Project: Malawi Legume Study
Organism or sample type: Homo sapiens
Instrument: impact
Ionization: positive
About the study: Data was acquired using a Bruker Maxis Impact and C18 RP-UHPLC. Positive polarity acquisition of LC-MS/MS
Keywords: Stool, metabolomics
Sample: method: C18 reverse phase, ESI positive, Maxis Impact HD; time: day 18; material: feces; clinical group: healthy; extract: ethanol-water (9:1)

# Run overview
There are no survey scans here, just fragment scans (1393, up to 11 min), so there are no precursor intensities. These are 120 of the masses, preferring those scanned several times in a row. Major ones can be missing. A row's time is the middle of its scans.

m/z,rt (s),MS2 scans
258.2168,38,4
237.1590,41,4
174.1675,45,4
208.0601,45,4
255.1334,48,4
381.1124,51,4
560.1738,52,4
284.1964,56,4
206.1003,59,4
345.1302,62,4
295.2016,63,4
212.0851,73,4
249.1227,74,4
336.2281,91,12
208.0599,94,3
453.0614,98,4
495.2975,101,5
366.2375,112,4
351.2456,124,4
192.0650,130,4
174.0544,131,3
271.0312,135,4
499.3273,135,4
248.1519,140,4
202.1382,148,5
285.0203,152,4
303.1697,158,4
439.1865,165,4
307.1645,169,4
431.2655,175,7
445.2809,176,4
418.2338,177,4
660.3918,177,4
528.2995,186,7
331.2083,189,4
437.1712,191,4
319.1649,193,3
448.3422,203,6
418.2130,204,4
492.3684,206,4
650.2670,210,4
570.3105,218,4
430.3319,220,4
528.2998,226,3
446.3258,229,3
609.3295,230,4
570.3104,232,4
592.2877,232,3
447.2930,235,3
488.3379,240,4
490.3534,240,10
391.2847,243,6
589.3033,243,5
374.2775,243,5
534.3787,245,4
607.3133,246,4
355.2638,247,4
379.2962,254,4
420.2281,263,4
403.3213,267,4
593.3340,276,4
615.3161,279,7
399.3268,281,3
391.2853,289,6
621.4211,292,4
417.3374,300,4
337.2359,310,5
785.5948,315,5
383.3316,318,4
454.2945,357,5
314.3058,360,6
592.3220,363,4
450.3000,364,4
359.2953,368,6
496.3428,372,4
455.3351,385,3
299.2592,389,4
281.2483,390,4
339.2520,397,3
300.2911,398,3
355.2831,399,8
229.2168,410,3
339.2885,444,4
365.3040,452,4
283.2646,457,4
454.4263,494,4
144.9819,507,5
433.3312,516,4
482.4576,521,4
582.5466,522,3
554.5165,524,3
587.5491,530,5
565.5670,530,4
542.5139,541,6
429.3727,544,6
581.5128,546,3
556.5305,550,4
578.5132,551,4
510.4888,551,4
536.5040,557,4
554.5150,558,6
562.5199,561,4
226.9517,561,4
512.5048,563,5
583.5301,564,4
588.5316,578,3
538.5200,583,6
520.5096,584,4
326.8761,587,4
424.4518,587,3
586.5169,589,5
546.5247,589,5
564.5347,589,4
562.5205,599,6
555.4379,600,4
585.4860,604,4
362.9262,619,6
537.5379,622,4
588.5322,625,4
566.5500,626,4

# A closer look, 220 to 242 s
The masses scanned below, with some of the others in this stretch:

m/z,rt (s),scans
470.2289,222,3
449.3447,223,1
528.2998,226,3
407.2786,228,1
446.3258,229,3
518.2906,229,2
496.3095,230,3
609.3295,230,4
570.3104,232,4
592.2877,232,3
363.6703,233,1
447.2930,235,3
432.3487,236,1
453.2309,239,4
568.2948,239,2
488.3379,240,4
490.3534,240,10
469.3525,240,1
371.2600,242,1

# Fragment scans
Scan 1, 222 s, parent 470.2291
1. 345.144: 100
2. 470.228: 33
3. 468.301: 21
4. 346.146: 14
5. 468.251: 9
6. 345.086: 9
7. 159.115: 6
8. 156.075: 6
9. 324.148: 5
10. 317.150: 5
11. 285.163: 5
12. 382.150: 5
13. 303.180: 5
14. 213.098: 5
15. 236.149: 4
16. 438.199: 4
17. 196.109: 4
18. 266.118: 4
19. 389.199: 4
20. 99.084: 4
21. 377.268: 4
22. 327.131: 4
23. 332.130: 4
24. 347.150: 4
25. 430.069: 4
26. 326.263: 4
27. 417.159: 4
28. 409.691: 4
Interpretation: Tentative formulas, best first: C25H32N3O6+, score 0.13.

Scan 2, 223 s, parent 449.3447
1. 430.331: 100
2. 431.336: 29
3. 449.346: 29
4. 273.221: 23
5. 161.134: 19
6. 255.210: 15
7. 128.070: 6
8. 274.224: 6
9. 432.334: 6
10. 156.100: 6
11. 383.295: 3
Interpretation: Ion formula C27H46NO4+; adduct and structure open. Class: Steroids and steroid derivatives. What was isolated is the M+1 isotope of that ion.

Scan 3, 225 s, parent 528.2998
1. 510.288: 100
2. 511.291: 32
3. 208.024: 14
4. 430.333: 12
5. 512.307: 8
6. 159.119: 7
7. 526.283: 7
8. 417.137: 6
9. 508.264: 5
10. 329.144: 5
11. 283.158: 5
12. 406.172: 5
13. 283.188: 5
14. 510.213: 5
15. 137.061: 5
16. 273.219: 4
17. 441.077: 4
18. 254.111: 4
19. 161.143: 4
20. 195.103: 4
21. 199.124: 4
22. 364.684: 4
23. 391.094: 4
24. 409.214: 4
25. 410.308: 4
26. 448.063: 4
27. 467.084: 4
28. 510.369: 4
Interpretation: Ion formula probably C27H46NO7S+.
Annotated peaks: 159.119: C9H19S+; 195.103: C8H19O3S+; 208.024: C9H6NO5+; 273.219: C19H29O+; 283.158: C12H27O5S+; 283.188: C16H27O4+; 430.333: C27H44NO3+; 510.288: C27H44NO6S+

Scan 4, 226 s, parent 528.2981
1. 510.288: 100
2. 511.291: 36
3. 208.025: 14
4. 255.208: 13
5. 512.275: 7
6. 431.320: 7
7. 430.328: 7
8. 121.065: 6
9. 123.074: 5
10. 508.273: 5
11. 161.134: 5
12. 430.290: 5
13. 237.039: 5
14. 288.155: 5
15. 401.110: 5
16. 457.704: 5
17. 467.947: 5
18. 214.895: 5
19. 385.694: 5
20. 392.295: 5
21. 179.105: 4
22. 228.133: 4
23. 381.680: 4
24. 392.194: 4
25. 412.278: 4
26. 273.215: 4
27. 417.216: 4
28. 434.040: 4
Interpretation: Ion formula probably C27H46NO7S+. This scan alone may not settle the call.
Annotated peaks: 121.065: C8H9O+; 161.134: C9H21S+; 179.105: C11H15O2+; 208.025: C9H6NO5+; 237.039: C11H9O6+; 430.328: C27H44NO3+; 510.288: C27H44NO6S+

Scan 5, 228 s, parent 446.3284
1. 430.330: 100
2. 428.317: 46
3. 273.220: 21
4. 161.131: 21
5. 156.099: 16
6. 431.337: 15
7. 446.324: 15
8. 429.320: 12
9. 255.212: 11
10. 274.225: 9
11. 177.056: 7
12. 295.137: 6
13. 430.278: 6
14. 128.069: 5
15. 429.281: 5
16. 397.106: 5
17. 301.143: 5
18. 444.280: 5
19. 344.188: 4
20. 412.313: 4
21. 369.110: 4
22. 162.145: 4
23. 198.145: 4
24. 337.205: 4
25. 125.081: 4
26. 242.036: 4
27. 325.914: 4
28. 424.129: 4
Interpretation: Ion formula probably C27H44NO4+. This scan alone may not settle the call.

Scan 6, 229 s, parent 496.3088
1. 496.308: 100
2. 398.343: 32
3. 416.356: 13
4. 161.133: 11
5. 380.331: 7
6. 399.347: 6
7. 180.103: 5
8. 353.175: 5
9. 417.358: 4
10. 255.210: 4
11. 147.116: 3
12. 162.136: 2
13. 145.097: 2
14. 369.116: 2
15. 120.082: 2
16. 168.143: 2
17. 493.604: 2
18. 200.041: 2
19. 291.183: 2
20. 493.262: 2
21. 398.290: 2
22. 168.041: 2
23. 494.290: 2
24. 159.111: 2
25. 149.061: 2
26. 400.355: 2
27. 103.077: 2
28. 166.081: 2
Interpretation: C27H46NO5S+; most likely C27H45NO5S as [M+H]+. No structure assigned. Class: Steroids and steroid derivatives.
Annotated peaks: 147.116: C11H15+; 180.103: C7H18NO2S+; 255.210: C19H27+; 353.175: C19H29O4S+; 380.331: C24H46NS+; 398.290: C22H40NO5+; 398.343: C27H44NO+; 400.355: C27H46NO+; 496.308: C27H46NO5S+ precursor
Candidates for C27H45NO5S [M+H]+, with the chance of each: CC1CCC2(NC1)OC1CC3C4CCC5CC(OS(=O)(=O)O)CCC5(C)C4CCC3(C)C1C2C (in silico), p=0.19; other, p=0.81

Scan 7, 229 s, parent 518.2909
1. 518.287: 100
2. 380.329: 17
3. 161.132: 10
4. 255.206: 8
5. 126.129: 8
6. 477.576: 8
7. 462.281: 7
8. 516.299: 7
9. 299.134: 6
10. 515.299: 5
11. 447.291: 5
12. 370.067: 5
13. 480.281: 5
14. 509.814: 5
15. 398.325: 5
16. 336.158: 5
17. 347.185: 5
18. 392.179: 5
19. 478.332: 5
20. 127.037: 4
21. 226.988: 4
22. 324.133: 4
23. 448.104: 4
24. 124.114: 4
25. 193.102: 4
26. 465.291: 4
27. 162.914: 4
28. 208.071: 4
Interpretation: Comes out with scan 6, and together they fit one molecule, C27H45NO5S, as [M+H]+ there and [M+Na]+ here. The ion is then C27H45NNaO5S+.

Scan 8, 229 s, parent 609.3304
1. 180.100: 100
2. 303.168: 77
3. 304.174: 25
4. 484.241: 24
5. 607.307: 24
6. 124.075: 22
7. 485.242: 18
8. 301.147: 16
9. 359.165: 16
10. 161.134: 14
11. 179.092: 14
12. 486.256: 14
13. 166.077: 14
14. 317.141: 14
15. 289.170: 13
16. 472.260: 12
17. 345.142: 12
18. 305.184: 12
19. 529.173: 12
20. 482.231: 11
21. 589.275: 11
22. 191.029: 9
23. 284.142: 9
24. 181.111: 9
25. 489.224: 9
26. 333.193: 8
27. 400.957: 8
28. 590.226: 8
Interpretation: C33H45N4O7+; most likely C33H44N4O7 as [M+H]+. No structure assigned. Class: Tetrapyrroles and derivatives. This scan alone may not settle the call.
Annotated peaks: 124.075: C7H10NO+; 179.092: C8H11N4O+; 191.029: C5H7N2O6+; 289.170: C20H21N2+; 303.168: C17H23N2O3+; 305.184: C17H25N2O3+; 359.165: C24H23O3+; 472.260: C29H34N3O3+; 482.231: C31H32NO4+; 484.241: C26H34N3O6+; 485.242: C30H33N2O4+; 486.256: C26H36N3O6+; 489.224: C30H33O6+
Candidates for C33H44N4O7 [M+H]+, with the chance of each: CCC1=C(C)C(Cc2[nH]c(Cc3[nH]c(CC4NC(=O)C(C)=C4CCO)c(C)c3CCC(=O)O)c(CCC(=O)O)c2C)NC1=O, p=0.25; CC=C1C(=O)NC(Cc2[nH]c(Cc3[nH]c(=CC4NC(=O)C(C)C4CC)c(=CO)c3CCC(=O)O)c(CCC(=O)O)c2C)C1C, p=0.03; CCC1C(=O)NC(Cc2[nH]c(Cc3[nH]c(C=C4NC(=O)C(C)C4CC)c(C)c3CCC(=O)O)c(CCC(=O)O)c2C)C1=CO, p=0.03; other, p=0.69

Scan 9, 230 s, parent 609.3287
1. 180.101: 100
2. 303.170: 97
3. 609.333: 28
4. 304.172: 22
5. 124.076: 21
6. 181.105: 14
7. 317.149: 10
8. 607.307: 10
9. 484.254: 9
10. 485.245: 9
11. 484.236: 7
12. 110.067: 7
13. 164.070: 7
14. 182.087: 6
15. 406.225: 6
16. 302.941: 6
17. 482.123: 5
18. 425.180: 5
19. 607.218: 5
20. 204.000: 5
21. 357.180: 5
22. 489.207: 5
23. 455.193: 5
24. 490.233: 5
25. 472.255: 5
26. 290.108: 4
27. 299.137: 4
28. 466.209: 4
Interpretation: C33H45N4O7+; most likely C33H44N4O7 as [M+H]+. No structure assigned. Class: Tetrapyrroles and derivatives.
Annotated peaks: 124.076: C7H10NO+; 164.070: C9H10NO2+; 180.101: C10H14NO2+; 299.137: C17H19N2O3+; 303.170: C17H23N2O3+; 317.149: C17H21N2O4+; 357.180: C20H25N2O4+; 425.180: C22H25N4O5+; 455.193: C23H27N4O6+; 485.245: C30H33N2O4+; 490.233: C28H32N3O5+; 609.333: C33H45N4O7+ precursor

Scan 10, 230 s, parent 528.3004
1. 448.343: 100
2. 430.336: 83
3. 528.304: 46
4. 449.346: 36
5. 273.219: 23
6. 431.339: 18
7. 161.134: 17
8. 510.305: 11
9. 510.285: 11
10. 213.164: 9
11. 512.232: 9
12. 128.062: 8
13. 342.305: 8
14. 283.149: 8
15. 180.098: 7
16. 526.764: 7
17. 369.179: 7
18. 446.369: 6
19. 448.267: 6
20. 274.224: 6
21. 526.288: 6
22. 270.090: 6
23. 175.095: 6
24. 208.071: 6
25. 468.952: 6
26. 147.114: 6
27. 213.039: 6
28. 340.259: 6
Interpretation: Ion formula probably C27H46NO7S+.

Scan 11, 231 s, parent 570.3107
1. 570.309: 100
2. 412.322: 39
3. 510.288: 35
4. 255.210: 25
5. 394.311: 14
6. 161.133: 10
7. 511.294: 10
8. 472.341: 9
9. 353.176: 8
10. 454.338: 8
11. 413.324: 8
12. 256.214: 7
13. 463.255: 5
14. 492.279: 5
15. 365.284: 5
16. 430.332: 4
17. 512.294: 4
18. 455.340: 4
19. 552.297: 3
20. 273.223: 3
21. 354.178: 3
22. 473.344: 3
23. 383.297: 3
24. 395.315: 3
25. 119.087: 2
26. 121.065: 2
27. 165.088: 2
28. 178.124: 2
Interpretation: C29H48NO8S+; most likely C29H47NO8S as [M+H]+. No structure assigned. Class: Steroids and steroid derivatives.
Annotated peaks: 121.065: C8H9O+; 161.133: C12H17+; 255.210: C19H27+; 273.223: C16H33OS+; 353.176: C19H29O4S+; 383.297: C23H43O2S+; 472.341: C29H46NO4+; 492.279: C27H42NO5S+; 510.288: C27H44NO6S+; 552.297: C29H46NO7S+; 570.309: C29H48NO8S+ precursor

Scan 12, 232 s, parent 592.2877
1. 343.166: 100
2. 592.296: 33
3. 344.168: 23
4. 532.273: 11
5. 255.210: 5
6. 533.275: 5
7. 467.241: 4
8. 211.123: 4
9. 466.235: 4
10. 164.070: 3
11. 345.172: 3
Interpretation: Appears at about the same time as scan 11, and the two masses fit one molecule, C29H47NO8S, as [M+H]+ there and [M+Na]+ here. That would make the ion C29H47NNaO8S+.
Annotated peaks: 255.210: C19H27+; 592.296: C29H47NNaO8S+ precursor

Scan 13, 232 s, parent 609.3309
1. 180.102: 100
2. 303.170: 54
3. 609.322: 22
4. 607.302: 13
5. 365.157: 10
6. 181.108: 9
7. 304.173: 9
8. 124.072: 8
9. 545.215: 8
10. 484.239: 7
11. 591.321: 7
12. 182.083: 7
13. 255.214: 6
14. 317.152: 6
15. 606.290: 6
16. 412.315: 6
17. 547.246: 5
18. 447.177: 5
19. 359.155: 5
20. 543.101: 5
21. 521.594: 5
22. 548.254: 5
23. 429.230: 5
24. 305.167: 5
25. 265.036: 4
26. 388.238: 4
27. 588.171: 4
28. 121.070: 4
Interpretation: Ion formula probably C33H45N4O7+. This scan alone may not settle the call.
Annotated peaks: 180.102: C10H14NO2+; 303.170: C17H23N2O3+; 317.152: C22H21O2+; 359.155: C14H23N4O7+; 388.238: C25H30N3O+; 447.177: C27H27O6+; 484.239: C26H34N3O6+; 609.322: C33H45N4O7+ precursor

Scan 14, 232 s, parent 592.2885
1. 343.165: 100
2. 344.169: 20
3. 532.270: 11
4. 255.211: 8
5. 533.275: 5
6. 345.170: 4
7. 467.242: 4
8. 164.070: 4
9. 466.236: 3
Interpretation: Elutes with scan 11, and together they fit one molecule, C29H47NO8S, as [M+H]+ there and [M+Na]+ here. That would make the ion C29H47NNaO8S+.
Annotated peaks: 532.270: C27H43NNaO6S+

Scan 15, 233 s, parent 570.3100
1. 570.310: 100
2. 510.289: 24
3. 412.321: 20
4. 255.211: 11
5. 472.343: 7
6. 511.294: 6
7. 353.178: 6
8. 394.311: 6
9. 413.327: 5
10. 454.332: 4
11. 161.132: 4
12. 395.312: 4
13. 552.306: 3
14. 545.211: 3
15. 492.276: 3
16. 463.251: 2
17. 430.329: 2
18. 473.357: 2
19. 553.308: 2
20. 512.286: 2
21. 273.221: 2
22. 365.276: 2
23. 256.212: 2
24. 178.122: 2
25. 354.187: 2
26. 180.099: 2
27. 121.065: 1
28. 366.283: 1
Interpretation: C29H48NO8S+; most likely C29H47NO8S as [M+H]+. No structure assigned. Class: Steroids and steroid derivatives.
Annotated peaks: 121.065: C8H9O+; 161.132: C12H17+; 178.122: C11H16NO+; 255.211: C19H27+; 273.221: C19H29O+; 353.178: C19H29O4S+; 354.187: C18H28NO6+; 395.312: C24H43O4+; 430.329: C27H44NO3+; 454.332: C26H48NO3S+; 463.251: C26H39O5S+; 472.343: C29H46NO4+; 492.276: C27H42NO5S+; 510.289: C27H44NO6S+; 570.310: C29H48NO8S+ precursor

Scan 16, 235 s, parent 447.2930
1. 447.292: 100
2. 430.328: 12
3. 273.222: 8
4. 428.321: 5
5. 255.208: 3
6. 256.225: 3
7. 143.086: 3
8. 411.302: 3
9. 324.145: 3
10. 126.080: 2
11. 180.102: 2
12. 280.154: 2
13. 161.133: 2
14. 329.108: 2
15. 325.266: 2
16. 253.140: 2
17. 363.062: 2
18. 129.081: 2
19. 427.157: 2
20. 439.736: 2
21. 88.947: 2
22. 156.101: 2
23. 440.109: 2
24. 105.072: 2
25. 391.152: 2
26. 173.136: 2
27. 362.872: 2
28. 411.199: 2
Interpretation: Ion formula probably C21H44NaO8+. This ion alone may not settle the call.

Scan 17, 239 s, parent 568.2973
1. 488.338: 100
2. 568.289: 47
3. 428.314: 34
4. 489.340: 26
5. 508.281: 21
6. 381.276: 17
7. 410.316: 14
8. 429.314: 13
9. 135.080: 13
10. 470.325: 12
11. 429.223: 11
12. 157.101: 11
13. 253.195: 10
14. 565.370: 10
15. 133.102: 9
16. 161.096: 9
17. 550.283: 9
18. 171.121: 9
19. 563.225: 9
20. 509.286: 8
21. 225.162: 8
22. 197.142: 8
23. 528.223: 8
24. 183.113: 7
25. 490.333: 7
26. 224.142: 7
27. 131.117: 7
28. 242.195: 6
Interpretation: Neutral losses: SO3 to 488.338. Fragments with one fitting formula: 157.101 C12H13+. Tentative formulas, best first: C29H48NO6P2+, score 0.20.

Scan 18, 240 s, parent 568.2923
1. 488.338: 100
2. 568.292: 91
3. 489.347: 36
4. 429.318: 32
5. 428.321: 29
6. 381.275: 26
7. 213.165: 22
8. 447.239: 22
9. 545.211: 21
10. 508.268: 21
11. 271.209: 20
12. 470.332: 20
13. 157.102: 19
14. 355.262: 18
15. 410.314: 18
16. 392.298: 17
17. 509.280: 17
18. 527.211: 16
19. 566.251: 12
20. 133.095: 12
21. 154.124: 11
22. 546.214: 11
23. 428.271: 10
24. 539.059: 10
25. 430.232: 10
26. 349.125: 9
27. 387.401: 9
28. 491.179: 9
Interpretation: Neutral losses: C2H4O2 to 508.268. Fragments with one fitting formula: 157.102 C12H13+.

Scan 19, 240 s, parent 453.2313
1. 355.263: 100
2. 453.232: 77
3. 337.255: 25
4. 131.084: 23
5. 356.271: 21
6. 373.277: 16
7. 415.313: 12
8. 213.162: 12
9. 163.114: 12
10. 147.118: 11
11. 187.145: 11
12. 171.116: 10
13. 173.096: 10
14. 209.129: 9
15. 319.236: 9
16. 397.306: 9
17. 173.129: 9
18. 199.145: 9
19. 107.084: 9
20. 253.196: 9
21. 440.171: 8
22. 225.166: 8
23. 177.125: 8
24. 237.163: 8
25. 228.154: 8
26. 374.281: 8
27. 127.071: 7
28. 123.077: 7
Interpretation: Ion formula probably C24H37O6S+. Class: Steroids and steroid derivatives.
Annotated peaks: 107.084: C8H11+; 131.084: C10H11+; 147.118: C8H19S+; 163.114: C8H19OS+; 171.116: C13H15+; 173.096: C12H13O+; 213.162: C16H21+; 225.166: C14H25S+; 237.163: C18H21+; 337.255: C21H37OS+; 355.263: C24H35O2+; 453.232: C24H37O6S+ precursor

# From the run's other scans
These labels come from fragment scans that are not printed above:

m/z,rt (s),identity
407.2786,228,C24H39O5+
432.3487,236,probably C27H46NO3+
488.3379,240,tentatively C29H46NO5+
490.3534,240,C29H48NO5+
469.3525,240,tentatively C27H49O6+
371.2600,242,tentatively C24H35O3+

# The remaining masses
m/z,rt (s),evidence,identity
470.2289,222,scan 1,no label
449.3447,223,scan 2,perhaps an isotope peak of C27H46NO4+
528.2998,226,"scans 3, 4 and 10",tentatively C27H46NO7S+
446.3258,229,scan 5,tentatively C27H44NO4+
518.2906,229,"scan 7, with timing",probably [M+Na]+ of the molecule that gives 496.3095 (C27H45NO5S)
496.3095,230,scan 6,probably C27H45NO5S [M+H]+
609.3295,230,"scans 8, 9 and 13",probably C33H44N4O7 [M+H]+
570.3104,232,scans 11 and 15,probably C29H47NO8S [M+H]+
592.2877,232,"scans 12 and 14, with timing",probably [M+Na]+ of the molecule that gives 570.3104 (C29H47NO8S)
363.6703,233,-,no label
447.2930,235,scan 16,tentatively C21H44NaO8+
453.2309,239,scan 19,tentatively C24H37O6S+
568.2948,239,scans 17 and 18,no label

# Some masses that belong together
- At 230 s, 2 masses probably come from one molecule, C27H45NO5S: 496.3095 [M+H]+ and 518.2906 [M+Na]+.
- At 232 s, 2 masses probably come from one molecule, C29H47NO8S: 570.3104 [M+H]+ and 592.2877 [M+Na]+.